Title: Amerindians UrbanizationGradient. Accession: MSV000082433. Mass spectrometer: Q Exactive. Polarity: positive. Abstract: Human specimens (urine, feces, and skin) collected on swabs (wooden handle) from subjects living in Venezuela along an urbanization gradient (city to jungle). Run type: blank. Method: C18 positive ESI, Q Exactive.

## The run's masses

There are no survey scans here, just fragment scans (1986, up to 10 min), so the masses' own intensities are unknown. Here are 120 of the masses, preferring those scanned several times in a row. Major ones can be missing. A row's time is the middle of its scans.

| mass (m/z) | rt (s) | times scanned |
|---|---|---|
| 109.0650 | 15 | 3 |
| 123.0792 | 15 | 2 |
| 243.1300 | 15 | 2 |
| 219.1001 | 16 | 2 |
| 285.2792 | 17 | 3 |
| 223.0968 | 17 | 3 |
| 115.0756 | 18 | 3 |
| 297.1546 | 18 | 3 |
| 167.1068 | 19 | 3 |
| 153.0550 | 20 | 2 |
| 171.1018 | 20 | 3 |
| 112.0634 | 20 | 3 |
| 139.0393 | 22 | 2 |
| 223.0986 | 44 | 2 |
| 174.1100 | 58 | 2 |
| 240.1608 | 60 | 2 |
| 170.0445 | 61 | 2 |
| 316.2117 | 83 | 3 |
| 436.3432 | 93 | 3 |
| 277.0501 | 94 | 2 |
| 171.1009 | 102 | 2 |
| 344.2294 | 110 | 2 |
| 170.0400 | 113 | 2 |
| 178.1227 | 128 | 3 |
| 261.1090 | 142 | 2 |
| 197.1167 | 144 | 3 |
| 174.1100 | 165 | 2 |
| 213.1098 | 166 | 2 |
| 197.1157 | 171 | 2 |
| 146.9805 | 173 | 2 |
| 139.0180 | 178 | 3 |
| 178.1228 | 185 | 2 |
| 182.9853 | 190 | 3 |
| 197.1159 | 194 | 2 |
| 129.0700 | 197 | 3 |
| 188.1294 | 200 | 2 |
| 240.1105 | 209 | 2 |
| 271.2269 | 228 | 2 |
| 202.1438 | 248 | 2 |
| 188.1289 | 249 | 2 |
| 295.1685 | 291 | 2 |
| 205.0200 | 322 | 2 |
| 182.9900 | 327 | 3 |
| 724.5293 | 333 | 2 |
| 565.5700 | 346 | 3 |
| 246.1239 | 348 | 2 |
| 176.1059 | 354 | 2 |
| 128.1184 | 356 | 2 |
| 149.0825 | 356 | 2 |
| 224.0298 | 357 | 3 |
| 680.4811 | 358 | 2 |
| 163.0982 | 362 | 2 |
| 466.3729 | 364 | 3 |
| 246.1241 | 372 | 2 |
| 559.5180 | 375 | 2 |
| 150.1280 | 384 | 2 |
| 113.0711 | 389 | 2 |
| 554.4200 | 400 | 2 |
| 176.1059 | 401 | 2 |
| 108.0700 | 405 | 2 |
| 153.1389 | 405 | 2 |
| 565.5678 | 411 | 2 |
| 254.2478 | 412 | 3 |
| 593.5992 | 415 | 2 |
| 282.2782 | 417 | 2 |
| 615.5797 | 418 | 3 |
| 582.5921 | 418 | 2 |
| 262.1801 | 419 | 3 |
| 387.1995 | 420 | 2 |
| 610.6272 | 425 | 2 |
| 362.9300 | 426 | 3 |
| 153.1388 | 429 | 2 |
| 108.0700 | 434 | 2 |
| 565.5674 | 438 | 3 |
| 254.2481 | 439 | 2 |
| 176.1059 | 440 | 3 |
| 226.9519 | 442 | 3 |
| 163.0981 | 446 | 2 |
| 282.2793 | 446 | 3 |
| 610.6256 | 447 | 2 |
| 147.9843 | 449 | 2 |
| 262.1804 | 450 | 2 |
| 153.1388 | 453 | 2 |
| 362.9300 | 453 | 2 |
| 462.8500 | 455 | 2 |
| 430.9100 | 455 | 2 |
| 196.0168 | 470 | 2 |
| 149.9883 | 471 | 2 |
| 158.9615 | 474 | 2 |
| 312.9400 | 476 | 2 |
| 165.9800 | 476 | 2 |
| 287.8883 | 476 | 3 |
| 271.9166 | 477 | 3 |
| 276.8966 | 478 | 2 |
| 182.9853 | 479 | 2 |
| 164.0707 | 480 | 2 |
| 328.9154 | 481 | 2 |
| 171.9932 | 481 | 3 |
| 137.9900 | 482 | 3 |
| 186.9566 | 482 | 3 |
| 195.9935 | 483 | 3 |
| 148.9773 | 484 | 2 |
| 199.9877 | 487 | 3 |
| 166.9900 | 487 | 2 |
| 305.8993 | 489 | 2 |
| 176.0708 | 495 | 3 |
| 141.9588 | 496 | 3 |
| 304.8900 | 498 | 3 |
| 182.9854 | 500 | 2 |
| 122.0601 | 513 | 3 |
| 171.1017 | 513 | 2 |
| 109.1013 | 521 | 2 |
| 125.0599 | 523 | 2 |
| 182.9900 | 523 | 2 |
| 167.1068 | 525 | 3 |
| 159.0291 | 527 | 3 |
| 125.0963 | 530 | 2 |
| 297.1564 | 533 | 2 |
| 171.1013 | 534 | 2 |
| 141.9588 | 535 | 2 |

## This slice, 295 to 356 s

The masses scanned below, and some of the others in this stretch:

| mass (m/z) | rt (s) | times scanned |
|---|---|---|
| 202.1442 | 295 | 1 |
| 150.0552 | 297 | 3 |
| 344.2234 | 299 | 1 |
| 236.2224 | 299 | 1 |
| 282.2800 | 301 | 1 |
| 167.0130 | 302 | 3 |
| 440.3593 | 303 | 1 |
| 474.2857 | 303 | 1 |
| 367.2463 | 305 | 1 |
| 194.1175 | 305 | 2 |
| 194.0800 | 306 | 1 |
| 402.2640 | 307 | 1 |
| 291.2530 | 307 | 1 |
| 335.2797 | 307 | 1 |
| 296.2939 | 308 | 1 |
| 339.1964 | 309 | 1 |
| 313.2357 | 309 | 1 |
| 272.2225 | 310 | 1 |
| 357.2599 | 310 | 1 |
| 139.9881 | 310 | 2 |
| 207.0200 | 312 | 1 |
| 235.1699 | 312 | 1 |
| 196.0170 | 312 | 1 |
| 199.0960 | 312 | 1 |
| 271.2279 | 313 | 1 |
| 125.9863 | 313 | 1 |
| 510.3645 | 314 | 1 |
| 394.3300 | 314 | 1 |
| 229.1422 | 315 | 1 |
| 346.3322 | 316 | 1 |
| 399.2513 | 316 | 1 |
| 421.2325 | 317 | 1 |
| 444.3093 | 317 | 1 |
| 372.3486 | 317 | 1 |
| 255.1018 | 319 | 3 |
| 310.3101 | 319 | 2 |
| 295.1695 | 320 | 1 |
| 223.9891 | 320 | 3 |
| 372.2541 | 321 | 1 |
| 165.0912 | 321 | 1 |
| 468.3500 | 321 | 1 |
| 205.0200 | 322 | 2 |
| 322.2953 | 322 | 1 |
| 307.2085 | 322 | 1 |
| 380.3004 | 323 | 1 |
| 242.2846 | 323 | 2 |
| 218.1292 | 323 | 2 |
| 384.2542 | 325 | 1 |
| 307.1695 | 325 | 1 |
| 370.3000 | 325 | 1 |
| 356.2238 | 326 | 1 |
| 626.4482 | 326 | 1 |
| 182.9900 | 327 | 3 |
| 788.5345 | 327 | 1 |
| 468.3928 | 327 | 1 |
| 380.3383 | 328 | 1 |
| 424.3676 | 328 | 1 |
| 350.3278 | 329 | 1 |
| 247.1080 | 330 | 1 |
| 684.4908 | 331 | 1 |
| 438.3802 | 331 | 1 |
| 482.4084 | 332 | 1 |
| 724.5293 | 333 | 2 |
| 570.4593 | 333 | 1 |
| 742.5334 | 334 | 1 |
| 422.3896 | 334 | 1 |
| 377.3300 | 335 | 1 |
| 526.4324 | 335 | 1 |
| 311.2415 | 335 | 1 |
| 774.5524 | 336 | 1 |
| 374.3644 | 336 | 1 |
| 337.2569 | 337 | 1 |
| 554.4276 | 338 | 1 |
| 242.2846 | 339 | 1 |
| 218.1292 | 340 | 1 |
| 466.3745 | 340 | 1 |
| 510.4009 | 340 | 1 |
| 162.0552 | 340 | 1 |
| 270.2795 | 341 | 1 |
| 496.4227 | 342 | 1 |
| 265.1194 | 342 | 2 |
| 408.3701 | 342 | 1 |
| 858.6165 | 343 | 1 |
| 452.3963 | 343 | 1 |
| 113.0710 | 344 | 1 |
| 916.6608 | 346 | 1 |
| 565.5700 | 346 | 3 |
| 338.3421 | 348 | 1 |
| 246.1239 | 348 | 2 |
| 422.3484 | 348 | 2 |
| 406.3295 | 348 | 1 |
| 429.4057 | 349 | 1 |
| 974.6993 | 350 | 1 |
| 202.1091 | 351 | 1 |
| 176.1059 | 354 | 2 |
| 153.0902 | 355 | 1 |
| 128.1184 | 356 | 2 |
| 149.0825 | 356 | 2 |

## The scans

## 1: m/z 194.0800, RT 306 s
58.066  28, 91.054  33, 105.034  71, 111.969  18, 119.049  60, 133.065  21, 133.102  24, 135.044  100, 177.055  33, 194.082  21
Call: Small ions: 91.054 C7H7+, 58.066 C3H8N+. Possible markers: 91.054 (benzyl or tropylium).

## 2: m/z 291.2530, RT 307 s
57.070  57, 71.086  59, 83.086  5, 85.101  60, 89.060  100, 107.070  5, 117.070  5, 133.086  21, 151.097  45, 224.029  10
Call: [M+H]+ of C16H34O4; a weak lead is 2-[2-(2-decoxyethoxy)ethoxy]ethanol, CCCCCCCCCCOCCOCCOCCO or something close to it. Estimated probability 0.53.
Fragment ions: 151.097 C6H15O4+ (C10H20 lost); 107.070 C4H11O3+ (C12H24O lost); 85.101 C6H13+; 83.086 C6H11+; 71.086 C5H11+; 57.070 C4H9+

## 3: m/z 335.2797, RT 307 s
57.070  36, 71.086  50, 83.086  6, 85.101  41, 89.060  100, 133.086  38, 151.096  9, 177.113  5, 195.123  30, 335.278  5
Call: [M+H]+ of C18H38O5; a weak lead is 2-[2-[2-(2-decoxyethoxy)ethoxy]ethoxy]ethanol, CCCCCCCCCCOCCOCCOCCOCCO or something close to it. Estimated probability 0.69.
Fragment ions: 335.278 C18H39O5+ precursor; 195.123 C8H19O5+ (C10H20 lost); 151.096 C6H15O4+ (C12H24O lost); 85.101 C6H13+; 83.086 C6H11+; 71.086 C5H11+; 57.070 C4H9+

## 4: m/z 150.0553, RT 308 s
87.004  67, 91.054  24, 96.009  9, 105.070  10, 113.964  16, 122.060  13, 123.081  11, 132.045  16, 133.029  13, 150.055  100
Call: Composition C8H8NO2+; not identified further.

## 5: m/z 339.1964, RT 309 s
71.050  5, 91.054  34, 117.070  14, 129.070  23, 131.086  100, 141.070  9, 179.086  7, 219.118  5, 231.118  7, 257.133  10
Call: C22H27O3+; most likely C22H26O3 as [M+H]+. No structure assigned. Estimated probability 0.76.
Fragment ions: 257.133 C20H17+; 219.118 C17H15+ (C5H12O3 lost); 179.086 C14H11+ (C8H16O3 lost); 141.070 C11H9+ (C11H18O3 lost); 131.086 C10H11+; 129.070 C10H9+; 117.070 C9H9+; 91.054 C7H7+; 71.050 C4H7O+

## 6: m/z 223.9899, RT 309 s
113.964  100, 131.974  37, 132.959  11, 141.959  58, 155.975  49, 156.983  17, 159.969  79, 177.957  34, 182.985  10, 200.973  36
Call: Reads as inorganic or metal-containing ion. Estimated probability 0.80.

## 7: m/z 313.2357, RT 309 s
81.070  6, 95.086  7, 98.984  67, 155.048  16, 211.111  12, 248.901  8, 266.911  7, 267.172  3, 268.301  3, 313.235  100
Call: Appears at about the same time as scan 2, and together they fit one molecule, C16H34O4, as [M+H]+ there and [M+Na]+ here. That would make the ion C16H34NaO4+.

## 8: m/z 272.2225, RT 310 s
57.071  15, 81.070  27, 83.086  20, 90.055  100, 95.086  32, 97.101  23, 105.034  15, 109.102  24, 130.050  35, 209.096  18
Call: C15H30NO3+; most likely C15H29NO3 as [M+H]+. No structure assigned. Estimated probability 0.92. Likely class: Carboxylic acids and derivatives.
Fragment ions: 130.050 C5H8NO3+ (C10H22 lost); 109.102 C8H13+ (C7H17NO3 lost); 105.034 C7H5O+; 97.101 C7H13+ (C8H17NO3 lost); 95.086 C7H11+ (C8H19NO3 lost); 90.055 C3H8NO2+ (C12H22O lost); 83.086 C6H11+ (C9H19NO3 lost); 81.070 C6H9+ (C9H21NO3 lost); 57.071 C4H9+
Structure candidates for C15H29NO3 [M+H]+, most likely first: 2-(dodecanoylamino)propanoic acid, CCCCCCCCCCCC(=O)NC(C)C(=O)O 21%; not listed 79%

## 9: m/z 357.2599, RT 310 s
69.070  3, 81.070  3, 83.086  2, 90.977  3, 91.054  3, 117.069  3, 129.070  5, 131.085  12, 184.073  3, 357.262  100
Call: [M+Na]+ of C18H38O5; a weak lead is 2-[2-[2-(2-decoxyethoxy)ethoxy]ethoxy]ethanol, CCCCCCCCCCOCCOCCOCCOCCO or something close to it. Estimated probability 0.53. Likely class: Organooxygen compounds. Another ion of the same compound would help confirm this.
Fragment ions: 357.262 C18H38NaO5+ precursor; 131.085 C10H11+; 117.069 C9H9+; 91.054 C7H7+; 83.086 C6H11+; 81.070 C6H9+; 69.070 C5H9+

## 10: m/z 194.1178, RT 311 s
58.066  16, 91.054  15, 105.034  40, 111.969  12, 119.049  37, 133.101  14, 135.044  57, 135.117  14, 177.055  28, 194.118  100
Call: Best ion formula, uncertain: C11H16NO2+. Estimated probability 0.57.
Fragment ions: 194.118 C11H16NO2+ precursor; 135.117 C10H15+ (CHNO2 lost); 135.044 C8H7O2+ (C3H9N lost); 133.101 C10H13+ (CH3NO2 lost); 119.049 C8H7O+ (C3H9NO lost); 105.034 C7H5O+ (C4H11NO lost); 91.054 C7H7+ (C4H9NO2 lost); 58.066 C3H8N+ (C8H8O2 lost)

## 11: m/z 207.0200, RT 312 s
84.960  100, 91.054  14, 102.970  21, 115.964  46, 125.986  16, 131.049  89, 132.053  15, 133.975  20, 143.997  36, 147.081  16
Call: Likely calcium adduct ion: CaC8H9NO3+. Estimated probability 0.60.

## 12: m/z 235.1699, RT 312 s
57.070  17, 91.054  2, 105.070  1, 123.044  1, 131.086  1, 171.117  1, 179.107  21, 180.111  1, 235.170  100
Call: [M+H]+ of C15H22O2; a weak lead is 3,5-Ditert-butyl-4-hydroxybenzaldehyde, CC(C)(C)c1cc(C=O)cc(C(C)(C)C)c1O or something close to it. Estimated probability 0.57.
Fragment ions: 235.170 C15H23O2+ precursor; 179.107 C11H15O2+ (C4H8 lost); 171.117 C13H15+; 131.086 C10H11+ (C5H12O2 lost); 123.044 C7H7O2+ (C8H16 lost); 105.070 C8H9+ (C7H14O2 lost); 91.054 C7H7+ (C8H16O2 lost); 57.070 C4H9+ (C11H14O2 lost)
Structure candidates for C15H22O2 [M+H]+, most likely first: 3,5-Ditert-butyl-4-hydroxybenzaldehyde, CC(C)(C)c1cc(C=O)cc(C(C)(C)C)c1O 43%; 3,5-Di-tert-butylsalicylaldehyde, CC(C)(C)c1cc(C=O)c(O)c(C(C)(C)C)c1 6%; not listed 51%

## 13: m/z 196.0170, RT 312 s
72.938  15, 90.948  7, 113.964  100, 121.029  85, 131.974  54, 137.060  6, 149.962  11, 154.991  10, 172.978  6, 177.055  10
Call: Reads as inorganic or metal-containing ion. Estimated probability 0.80.

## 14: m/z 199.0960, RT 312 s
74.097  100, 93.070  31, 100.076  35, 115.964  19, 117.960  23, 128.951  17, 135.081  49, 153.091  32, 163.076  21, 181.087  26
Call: Best ion formula, uncertain: C10H15O4+. Estimated probability 0.83.
Fragment ions: 181.087 C10H13O3+ (H2O lost); 163.076 C10H11O2+ (2 H2O lost); 153.091 C9H13O2+ (CH2O2 lost); 135.081 C9H11O+ (CH2O2 + H2O lost); 93.070 C7H9+ (C3H6O4 lost)

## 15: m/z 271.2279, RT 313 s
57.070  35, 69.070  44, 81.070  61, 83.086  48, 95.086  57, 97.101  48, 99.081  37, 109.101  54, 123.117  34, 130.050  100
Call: Composition C16H31O3+; not identified further. This scan alone may not settle the call. Estimated probability 0.92.
Fragment ions: 123.117 C9H15+ (C7H16O3 lost); 109.101 C8H13+ (C8H18O3 lost); 99.081 C6H11O+ (C10H20O2 lost); 97.101 C7H13+ (C9H18O3 lost); 95.086 C7H11+ (C9H20O3 lost); 83.086 C6H11+ (C10H20O3 lost); 81.070 C6H9+ (C10H22O3 lost); 69.070 C5H9+; 57.070 C4H9+
Structure candidates for C16H30O3 [M+H]+, most likely first: 9-Oxohexadecanoic acid, CCCCCCCC(=O)CCCCCCCC(=O)O 20%; 10-keto palmitic acid, CCCCCCC(=O)CCCCCCCCC(=O)O 4%; not listed 76%

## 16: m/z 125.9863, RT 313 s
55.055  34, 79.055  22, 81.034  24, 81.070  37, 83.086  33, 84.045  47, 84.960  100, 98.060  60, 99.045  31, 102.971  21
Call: Not annotated.

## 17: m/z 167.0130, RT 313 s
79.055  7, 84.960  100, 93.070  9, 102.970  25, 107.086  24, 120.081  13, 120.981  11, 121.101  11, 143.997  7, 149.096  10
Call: Likely calcium adduct ion: CaC5H7N2O2+. This scan alone may not settle the call. Estimated probability 0.87.

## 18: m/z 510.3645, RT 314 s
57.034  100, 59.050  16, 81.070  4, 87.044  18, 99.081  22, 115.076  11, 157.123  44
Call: Best ion formula, uncertain: C25H52NO9+. Estimated probability 0.57.
Fragment ions: 157.123 C9H17O2+; 115.076 C6H11O2+; 99.081 C6H11O+; 87.044 C4H7O2+; 59.050 C3H7O+; 57.034 C3H5O+

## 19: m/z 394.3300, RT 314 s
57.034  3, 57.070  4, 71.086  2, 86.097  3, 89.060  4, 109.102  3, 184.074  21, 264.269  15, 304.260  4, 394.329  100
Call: Small ions: 109.102 C8H13+, 89.060 C4H9O2+, 86.097 C5H12N+, 71.086 C5H11+, 57.070 C4H9+, 57.034 C3H5O+. Possible markers: 89.060 (polyethylene glycol unit).

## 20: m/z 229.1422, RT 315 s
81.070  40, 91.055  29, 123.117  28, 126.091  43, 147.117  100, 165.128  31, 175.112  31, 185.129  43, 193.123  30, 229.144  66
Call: Best ion formula, uncertain: C12H21O4+. Estimated probability 0.80.
Fragment ions: 229.144 C12H21O4+ precursor; 193.123 C12H17O2+ (2 H2O lost); 175.112 C12H15O+ (3 H2O lost); 165.128 C11H17O+ (CH2O2 + H2O lost); 147.117 C11H15+; 123.117 C9H15+ (C3H6O4 lost); 91.055 C7H7+; 81.070 C6H9+ (C6H12O4 lost)

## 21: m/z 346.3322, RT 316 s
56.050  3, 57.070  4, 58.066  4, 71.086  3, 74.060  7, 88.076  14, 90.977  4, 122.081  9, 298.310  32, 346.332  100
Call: [M+H]+ of C20H43NO3; a weak lead is N,N-bis(2-hydroxyethyl)hexadecan-1-amine oxide, CCCCCCCCCCCCCCCC[N+]([O-])(CCO)CCO or something close to it. Estimated probability 0.59.
Fragment ions: 346.332 C20H44NO3+ precursor; 298.310 C19H40NO+ (CH4O2 lost); 122.081 C4H12NO3+; 88.076 C4H10NO+; 74.060 C3H8NO+; 71.086 C5H11+; 58.066 C3H8N+; 57.070 C4H9+; 56.050 C3H6N+

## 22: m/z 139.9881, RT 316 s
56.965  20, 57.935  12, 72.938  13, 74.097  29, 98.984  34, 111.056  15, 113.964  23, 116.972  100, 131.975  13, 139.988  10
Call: Reads as inorganic or metal-containing ion. This scan alone may not settle the call. Estimated probability 0.78.

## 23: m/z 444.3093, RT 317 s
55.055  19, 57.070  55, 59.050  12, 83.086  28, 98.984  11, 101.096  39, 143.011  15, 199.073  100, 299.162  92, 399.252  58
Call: C20H47NO7P+; most likely C20H43O7P as [M+NH4]+. No structure assigned. Estimated probability 0.88.
Fragment ions: 399.252 C18H40O7P+ (C2H7N lost); 299.162 C12H28O6P+ (C8H19NO lost); 199.073 C6H16O5P+; 143.011 C2H8O5P+; 101.096 C6H13O+; 98.984 H4O4P+; 83.086 C6H11+; 59.050 C3H7O+; 57.070 C4H9+; 55.055 C4H7+

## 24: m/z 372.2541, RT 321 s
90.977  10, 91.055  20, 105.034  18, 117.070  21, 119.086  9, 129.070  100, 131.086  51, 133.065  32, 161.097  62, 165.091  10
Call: C23H34NO3+; most likely C23H30O3 as [M+NH4]+. No structure assigned. Estimated probability 0.80.
Fragment ions: 165.091 C10H13O2+; 161.097 C11H13O+; 133.065 C9H9O+; 131.086 C10H11+; 129.070 C10H9+; 119.086 C9H11+; 117.070 C9H9+; 105.034 C7H5O+; 91.055 C7H7+

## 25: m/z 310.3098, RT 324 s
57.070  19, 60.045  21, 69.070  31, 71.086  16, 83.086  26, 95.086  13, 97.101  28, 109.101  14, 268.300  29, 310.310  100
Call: Best ion formula, uncertain: C20H40NO+. Estimated probability 0.75.
Fragment ions: 310.310 C20H40NO+ precursor; 268.300 C18H38N+ (C2H2O lost); 109.101 C8H13+; 97.101 C7H13+; 95.086 C7H11+; 83.086 C6H11+; 71.086 C5H11+; 69.070 C5H9+; 60.045 C2H6NO+; 57.070 C4H9+

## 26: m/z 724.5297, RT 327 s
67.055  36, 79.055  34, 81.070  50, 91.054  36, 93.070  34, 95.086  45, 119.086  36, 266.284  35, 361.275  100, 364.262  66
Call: Composition C41H75NO7P+; not identified further. Estimated probability 1.00.
Fragment ions: 364.262 C18H39NO4P+; 361.275 C23H37O3+; 266.284 C18H36N+; 119.086 C9H11+; 95.086 C7H11+; 93.070 C7H9+; 91.054 C7H7+; 81.070 C6H9+; 79.055 C6H7+; 67.055 C5H7+

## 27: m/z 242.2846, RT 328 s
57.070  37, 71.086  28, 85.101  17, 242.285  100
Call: Composition C16H36N+; not identified further. Estimated probability 1.00. Likely class: Organonitrogen compounds.
Fragment ions: 242.285 C16H36N+ precursor; 85.101 C6H13+ (C10H23N lost); 71.086 C5H11+ (C11H25N lost); 57.070 C4H9+ (C12H27N lost)

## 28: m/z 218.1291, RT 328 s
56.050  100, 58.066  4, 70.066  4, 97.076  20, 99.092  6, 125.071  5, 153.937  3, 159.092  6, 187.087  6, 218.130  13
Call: Level 2: Noramidopyrine | C12H15N3O | [M+H]+ | CNc1c(C)n(C)n(-c2ccccc2)c1=O.
Fragment ions: 218.130 C12H16N3O+ precursor; 159.092 C10H11N2+ (C2H5NO lost); 97.076 C5H9N2+ (C7H7NO lost); 70.066 C4H8N+ (C8H8N2O lost); 58.066 C3H8N+ (C9H8N2O lost); 56.050 C3H6N+ (C9H10N2O lost)

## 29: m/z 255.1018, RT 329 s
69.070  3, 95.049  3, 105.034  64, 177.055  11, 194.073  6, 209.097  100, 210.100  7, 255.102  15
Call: Putatively Ketoprofen (C16H14O3, [M+H]+): C(C)(C(=O)O)c1cccc(C(=O)c2ccccc2)c1.
Fragment ions: 255.102 C16H15O3+ precursor; 209.097 C15H13O+ (CH2O2 lost); 177.055 C10H9O3+ (C6H6 lost); 105.034 C7H5O+ benzoyl

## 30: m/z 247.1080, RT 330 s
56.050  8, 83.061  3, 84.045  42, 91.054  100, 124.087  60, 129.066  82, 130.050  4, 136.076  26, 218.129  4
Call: [M+H]+, C13H14N2O3, O=C1CCC(NC(=O)Cc2ccccc2)C(=O)N1, Antineoplaston A10 [level 2].
Fragment ions: 136.076 C8H10NO+ (C5H5NO2 lost); 129.066 C5H9N2O2+ (C8H6O lost); 91.054 C7H7+ benzyl/tropylium; 84.045 C4H6NO+ (C9H9NO2 lost); 83.061 C4H7N2+ (C9H8O3 lost); 56.050 C3H6N+ (C10H9NO3 lost)

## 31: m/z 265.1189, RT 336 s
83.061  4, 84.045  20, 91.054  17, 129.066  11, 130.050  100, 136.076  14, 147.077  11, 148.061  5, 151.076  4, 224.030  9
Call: [M+H]+, C13H16N2O4, NC(=O)CCC(NC(=O)Cc1ccccc1)C(=O)O, Phenylacetylglutamine [level 2].
Fragment ions: 147.077 C5H11N2O3+ (C8H6O lost); 136.076 C8H10NO+ (C5H7NO3 lost); 130.050 C5H8NO3+ (C8H9NO lost); 129.066 C5H9N2O2+ (C8H8O2 lost); 91.054 C7H7+ benzyl/tropylium; 84.045 C4H6NO+ (C9H11NO3 lost); 83.061 C4H7N2+ (C9H10O4 lost)

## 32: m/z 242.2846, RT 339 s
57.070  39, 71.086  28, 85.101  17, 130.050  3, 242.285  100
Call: Composition C16H36N+; not identified further. Estimated probability 1.00. Likely class: Organonitrogen compounds. May be an in-source fragment.
Fragment ions: 242.285 C16H36N+ precursor; 85.101 C6H13+ (C10H23N lost); 71.086 C5H11+ (C11H25N lost); 57.070 C4H9+ (C12H27N lost)

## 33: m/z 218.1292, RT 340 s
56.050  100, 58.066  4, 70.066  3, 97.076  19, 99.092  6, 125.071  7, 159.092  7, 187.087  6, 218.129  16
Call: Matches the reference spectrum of Noramidopyrine. Formula C12H15N3O, ion [M+H]+, structure CNc1c(C)n(C)n(-c2ccccc2)c1=O.
Fragment ions: 218.129 C12H16N3O+ precursor; 159.092 C10H11N2+ (C2H5NO lost); 97.076 C5H9N2+ (C7H7NO lost); 70.066 C4H8N+ (C8H8N2O lost); 58.066 C3H8N+ (C9H8N2O lost); 56.050 C3H6N+ (C9H10N2O lost)

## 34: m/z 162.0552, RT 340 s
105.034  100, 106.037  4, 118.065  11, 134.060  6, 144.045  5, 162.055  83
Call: Composition C9H8NO2+; not identified further. Estimated probability 0.99.
Fragment ions: 162.055 C9H8NO2+ precursor; 144.045 C9H6NO+ (H2O lost); 134.060 C8H8NO+ (CO lost); 118.065 C8H8N+ (CO2 lost); 105.034 C7H5O+ (C2H3NO lost)

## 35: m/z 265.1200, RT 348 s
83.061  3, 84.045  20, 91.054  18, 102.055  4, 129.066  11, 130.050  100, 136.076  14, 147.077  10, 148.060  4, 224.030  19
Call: [M+H]+ of C13H16N2O4: Phenylacetylglutamine, NC(=O)CCC(NC(=O)Cc1ccccc1)C(=O)O. Estimated probability 0.96. Likely class: Carboxylic acids and derivatives.
Fragment ions: 148.060 C5H10NO4+ (C8H7N lost); 147.077 C5H11N2O3+ (C8H6O lost); 136.076 C8H10NO+ (C5H7NO3 lost); 130.050 C5H8NO3+ (C8H9NO lost); 129.066 C5H9N2O2+ (C8H8O2 lost); 91.054 C7H7+ benzyl/tropylium; 84.045 C4H6NO+ (C9H11NO3 lost)
Structure candidates for C13H16N2O4 [M+H]+, most likely first: Phenylacetylglutamine, NC(=O)CCC(NC(=O)Cc1ccccc1)C(=O)O 96%; not listed 4%

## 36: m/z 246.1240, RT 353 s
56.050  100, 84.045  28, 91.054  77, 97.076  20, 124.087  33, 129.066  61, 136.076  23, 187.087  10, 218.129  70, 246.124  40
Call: Composition C13H16N3O2+; not identified further. Estimated probability 0.99.
Fragment ions: 246.124 C13H16N3O2+ precursor; 218.129 C12H16N3O+ (CO lost); 187.087 C11H11N2O+ (C2H5NO lost); 136.076 C8H10NO+ (C5H6N2O lost); 129.066 C5H9N2O2+ (C8H7N lost); 124.087 C6H10N3+ (C7H6O2 lost); 97.076 C5H9N2+ (C8H7NO2 lost); 91.054 C7H7+ (C6H9N3O2 lost); 84.045 C4H6NO+ (C9H10N2O lost); 56.050 C3H6N+ (C10H10N2O2 lost)
Structure candidates for C13H15N3O2 [M+H]+, most likely first: Cc1c(N(C)C=O)c(=O)n(-c2ccccc2)n1C 26%; not listed 74%

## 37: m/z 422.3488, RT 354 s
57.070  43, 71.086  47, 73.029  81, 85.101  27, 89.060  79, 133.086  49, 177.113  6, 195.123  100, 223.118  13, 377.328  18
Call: C22H48NO6+; most likely C22H44O6 as [M+NH4]+. No structure assigned. Estimated probability 0.94. Likely class: Carboxylic acids and derivatives.
Fragment ions: 377.328 C21H45O5+ (CH3NO lost); 223.118 C9H19O6+ (C13H29N lost); 195.123 C8H19O5+; 85.101 C6H13+; 73.029 C3H5O2+; 71.086 C5H11+; 57.070 C4H9+
Structure candidates for C22H44O6 [M+NH4]+, most likely first: CCCCCCCCCCCCCOCCOCCOCCOCCOC=O (in silico) 20%; not listed 80%

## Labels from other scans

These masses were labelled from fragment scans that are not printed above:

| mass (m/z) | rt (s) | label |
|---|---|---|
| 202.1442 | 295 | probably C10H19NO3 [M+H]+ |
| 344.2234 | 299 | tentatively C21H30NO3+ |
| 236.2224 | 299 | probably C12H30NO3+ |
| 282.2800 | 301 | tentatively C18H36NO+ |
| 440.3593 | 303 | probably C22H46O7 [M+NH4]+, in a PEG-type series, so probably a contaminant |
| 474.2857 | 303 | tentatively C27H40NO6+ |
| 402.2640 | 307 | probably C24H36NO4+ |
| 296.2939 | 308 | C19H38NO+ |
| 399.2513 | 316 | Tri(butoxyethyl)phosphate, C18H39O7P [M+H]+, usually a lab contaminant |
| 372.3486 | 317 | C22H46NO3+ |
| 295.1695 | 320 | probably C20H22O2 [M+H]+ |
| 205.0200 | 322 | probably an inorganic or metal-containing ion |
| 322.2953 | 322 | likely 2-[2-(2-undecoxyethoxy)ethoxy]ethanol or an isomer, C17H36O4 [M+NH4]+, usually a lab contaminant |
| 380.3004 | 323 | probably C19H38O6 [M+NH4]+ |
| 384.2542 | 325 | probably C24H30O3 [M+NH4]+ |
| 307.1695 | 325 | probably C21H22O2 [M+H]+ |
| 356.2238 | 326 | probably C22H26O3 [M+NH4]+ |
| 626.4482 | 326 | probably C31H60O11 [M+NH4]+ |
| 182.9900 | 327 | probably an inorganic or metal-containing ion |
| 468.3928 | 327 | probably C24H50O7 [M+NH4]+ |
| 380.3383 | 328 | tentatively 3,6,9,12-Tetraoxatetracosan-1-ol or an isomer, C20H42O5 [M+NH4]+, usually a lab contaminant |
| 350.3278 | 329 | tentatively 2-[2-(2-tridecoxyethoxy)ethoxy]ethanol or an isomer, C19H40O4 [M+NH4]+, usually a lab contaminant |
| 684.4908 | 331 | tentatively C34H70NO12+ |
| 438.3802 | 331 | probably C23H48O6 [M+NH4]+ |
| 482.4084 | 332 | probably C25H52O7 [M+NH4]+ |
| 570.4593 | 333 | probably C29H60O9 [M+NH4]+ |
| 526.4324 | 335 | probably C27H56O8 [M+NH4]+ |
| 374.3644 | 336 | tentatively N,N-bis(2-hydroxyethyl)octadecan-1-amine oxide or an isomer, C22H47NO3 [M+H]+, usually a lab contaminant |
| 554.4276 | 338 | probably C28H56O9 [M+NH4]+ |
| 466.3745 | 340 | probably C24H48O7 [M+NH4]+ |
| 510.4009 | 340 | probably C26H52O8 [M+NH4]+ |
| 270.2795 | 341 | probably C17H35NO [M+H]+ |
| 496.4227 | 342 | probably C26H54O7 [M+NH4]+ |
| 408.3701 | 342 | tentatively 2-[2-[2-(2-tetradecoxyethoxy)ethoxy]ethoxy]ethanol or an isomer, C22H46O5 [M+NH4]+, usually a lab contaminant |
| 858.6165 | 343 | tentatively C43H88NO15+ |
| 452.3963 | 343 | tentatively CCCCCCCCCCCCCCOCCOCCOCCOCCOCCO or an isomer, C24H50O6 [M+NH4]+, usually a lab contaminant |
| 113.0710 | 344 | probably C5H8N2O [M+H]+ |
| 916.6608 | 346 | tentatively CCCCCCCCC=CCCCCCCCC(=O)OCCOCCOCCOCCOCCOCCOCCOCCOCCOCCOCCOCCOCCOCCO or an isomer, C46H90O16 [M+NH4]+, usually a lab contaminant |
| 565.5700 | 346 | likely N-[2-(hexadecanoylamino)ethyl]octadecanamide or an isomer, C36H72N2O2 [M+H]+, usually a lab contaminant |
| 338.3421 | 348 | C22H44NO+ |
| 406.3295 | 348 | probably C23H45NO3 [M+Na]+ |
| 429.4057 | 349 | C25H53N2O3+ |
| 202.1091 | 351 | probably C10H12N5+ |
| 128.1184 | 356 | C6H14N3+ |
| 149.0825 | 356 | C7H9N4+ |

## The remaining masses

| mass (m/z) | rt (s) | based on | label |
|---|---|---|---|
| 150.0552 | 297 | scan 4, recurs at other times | probably C8H8NO2+ (perhaps background, or a peak's tail) |
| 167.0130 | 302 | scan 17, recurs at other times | probably a calcium adduct ion (perhaps background, or a peak's tail) |
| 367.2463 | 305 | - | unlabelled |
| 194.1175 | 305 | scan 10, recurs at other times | tentatively C11H16NO2+ (perhaps background, or a peak's tail) |
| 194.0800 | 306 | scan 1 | unlabelled |
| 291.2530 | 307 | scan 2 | tentatively 2-[2-(2-decoxyethoxy)ethoxy]ethanol or an isomer, C16H34O4 [M+H]+, usually a lab contaminant |
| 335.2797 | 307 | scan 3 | tentatively 2-[2-[2-(2-decoxyethoxy)ethoxy]ethoxy]ethanol or an isomer, C18H38O5 [M+H]+, usually a lab contaminant |
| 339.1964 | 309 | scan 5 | probably C22H26O3 [M+H]+ |
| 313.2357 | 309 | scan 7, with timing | probably [M+Na]+ of the molecule that gives 291.2530 (tentatively 2-[2-(2-decoxyethoxy)ethoxy]ethanol or an isomer), usually a lab contaminant |
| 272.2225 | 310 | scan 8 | probably C15H29NO3 [M+H]+ |
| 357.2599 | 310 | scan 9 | tentatively 2-[2-[2-(2-decoxyethoxy)ethoxy]ethoxy]ethanol or an isomer, C18H38O5 [M+Na]+, usually a lab contaminant |
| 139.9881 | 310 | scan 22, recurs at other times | probably an inorganic or metal-containing ion (perhaps background, or a peak's tail) |
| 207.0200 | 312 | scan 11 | probably a calcium adduct ion |
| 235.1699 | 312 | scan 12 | tentatively 3,5-Ditert-butyl-4-hydroxybenzaldehyde or an isomer, C15H22O2 [M+H]+, usually a lab contaminant |
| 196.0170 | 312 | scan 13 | probably an inorganic or metal-containing ion |
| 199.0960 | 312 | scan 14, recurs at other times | tentatively C10H15O4+ (perhaps background, or a peak's tail) |
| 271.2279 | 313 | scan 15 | probably C16H31O3+ |
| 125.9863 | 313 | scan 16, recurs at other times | unlabelled (perhaps background, or a peak's tail) |
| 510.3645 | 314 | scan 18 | tentatively C25H52NO9+ |
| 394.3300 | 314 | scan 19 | unlabelled |
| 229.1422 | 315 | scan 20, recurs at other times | tentatively C12H21O4+ (perhaps background, or a peak's tail) |
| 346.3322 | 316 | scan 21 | tentatively N,N-bis(2-hydroxyethyl)hexadecan-1-amine oxide or an isomer, C20H43NO3 [M+H]+, usually a lab contaminant |
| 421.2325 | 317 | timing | probably [M+Na]+ of the molecule that gives 399.2513 (Tri(butoxyethyl)phosphate), usually a lab contaminant |
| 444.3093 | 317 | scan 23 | probably C20H43O7P [M+NH4]+ |
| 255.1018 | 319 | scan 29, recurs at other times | putatively Ketoprofen, C16H14O3 [M+H]+ (perhaps background, or a peak's tail) |
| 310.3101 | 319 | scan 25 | tentatively C20H40NO+ |
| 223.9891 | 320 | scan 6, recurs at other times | probably an inorganic or metal-containing ion (perhaps background, or a peak's tail) |
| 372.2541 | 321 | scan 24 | probably C23H30O3 [M+NH4]+ |
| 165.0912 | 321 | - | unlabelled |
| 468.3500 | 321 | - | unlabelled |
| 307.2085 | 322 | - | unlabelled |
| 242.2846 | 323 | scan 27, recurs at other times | C16H36N+ (perhaps background, or a peak's tail) |
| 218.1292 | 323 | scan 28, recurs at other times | putatively Noramidopyrine, C12H15N3O [M+H]+ (perhaps background, or a peak's tail) |
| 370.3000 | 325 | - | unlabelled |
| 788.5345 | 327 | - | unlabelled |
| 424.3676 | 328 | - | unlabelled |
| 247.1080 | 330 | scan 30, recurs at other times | putatively Antineoplaston A10, C13H14N2O3 [M+H]+ (perhaps background, or a peak's tail) |
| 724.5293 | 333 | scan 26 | C41H75NO7P+ |
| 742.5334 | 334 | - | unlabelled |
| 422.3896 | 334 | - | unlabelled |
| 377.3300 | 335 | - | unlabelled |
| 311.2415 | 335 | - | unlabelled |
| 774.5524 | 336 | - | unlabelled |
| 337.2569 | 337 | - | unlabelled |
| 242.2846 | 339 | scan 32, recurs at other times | C16H36N+ (perhaps background, or a peak's tail) |
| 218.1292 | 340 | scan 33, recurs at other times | putatively Noramidopyrine, C12H15N3O [M+H]+ (perhaps background, or a peak's tail) |
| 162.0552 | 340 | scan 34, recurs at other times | C9H8NO2+ (perhaps background, or a peak's tail) |
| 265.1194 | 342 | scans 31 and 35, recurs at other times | putatively Phenylacetylglutamine, C13H16N2O4 [M+H]+ (perhaps background, or a peak's tail) |
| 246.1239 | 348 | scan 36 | C13H16N3O2+ |
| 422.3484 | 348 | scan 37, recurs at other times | probably C22H44O6 [M+NH4]+ (perhaps background, or a peak's tail) |
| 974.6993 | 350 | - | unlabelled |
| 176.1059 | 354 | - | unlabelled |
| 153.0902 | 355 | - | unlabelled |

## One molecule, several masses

- At 307 s, 2 masses probably come from one molecule, tentatively 2-[2-(2-decoxyethoxy)ethoxy]ethanol or an isomer (C16H34O4), usually a lab contaminant: 291.2530 [M+H]+ and 313.2357 [M+Na]+.
- At 316 s, 2 masses probably come from one molecule, Tri(butoxyethyl)phosphate (C18H39O7P), usually a lab contaminant: 399.2513 [M+H]+ and 421.2325 [M+Na]+.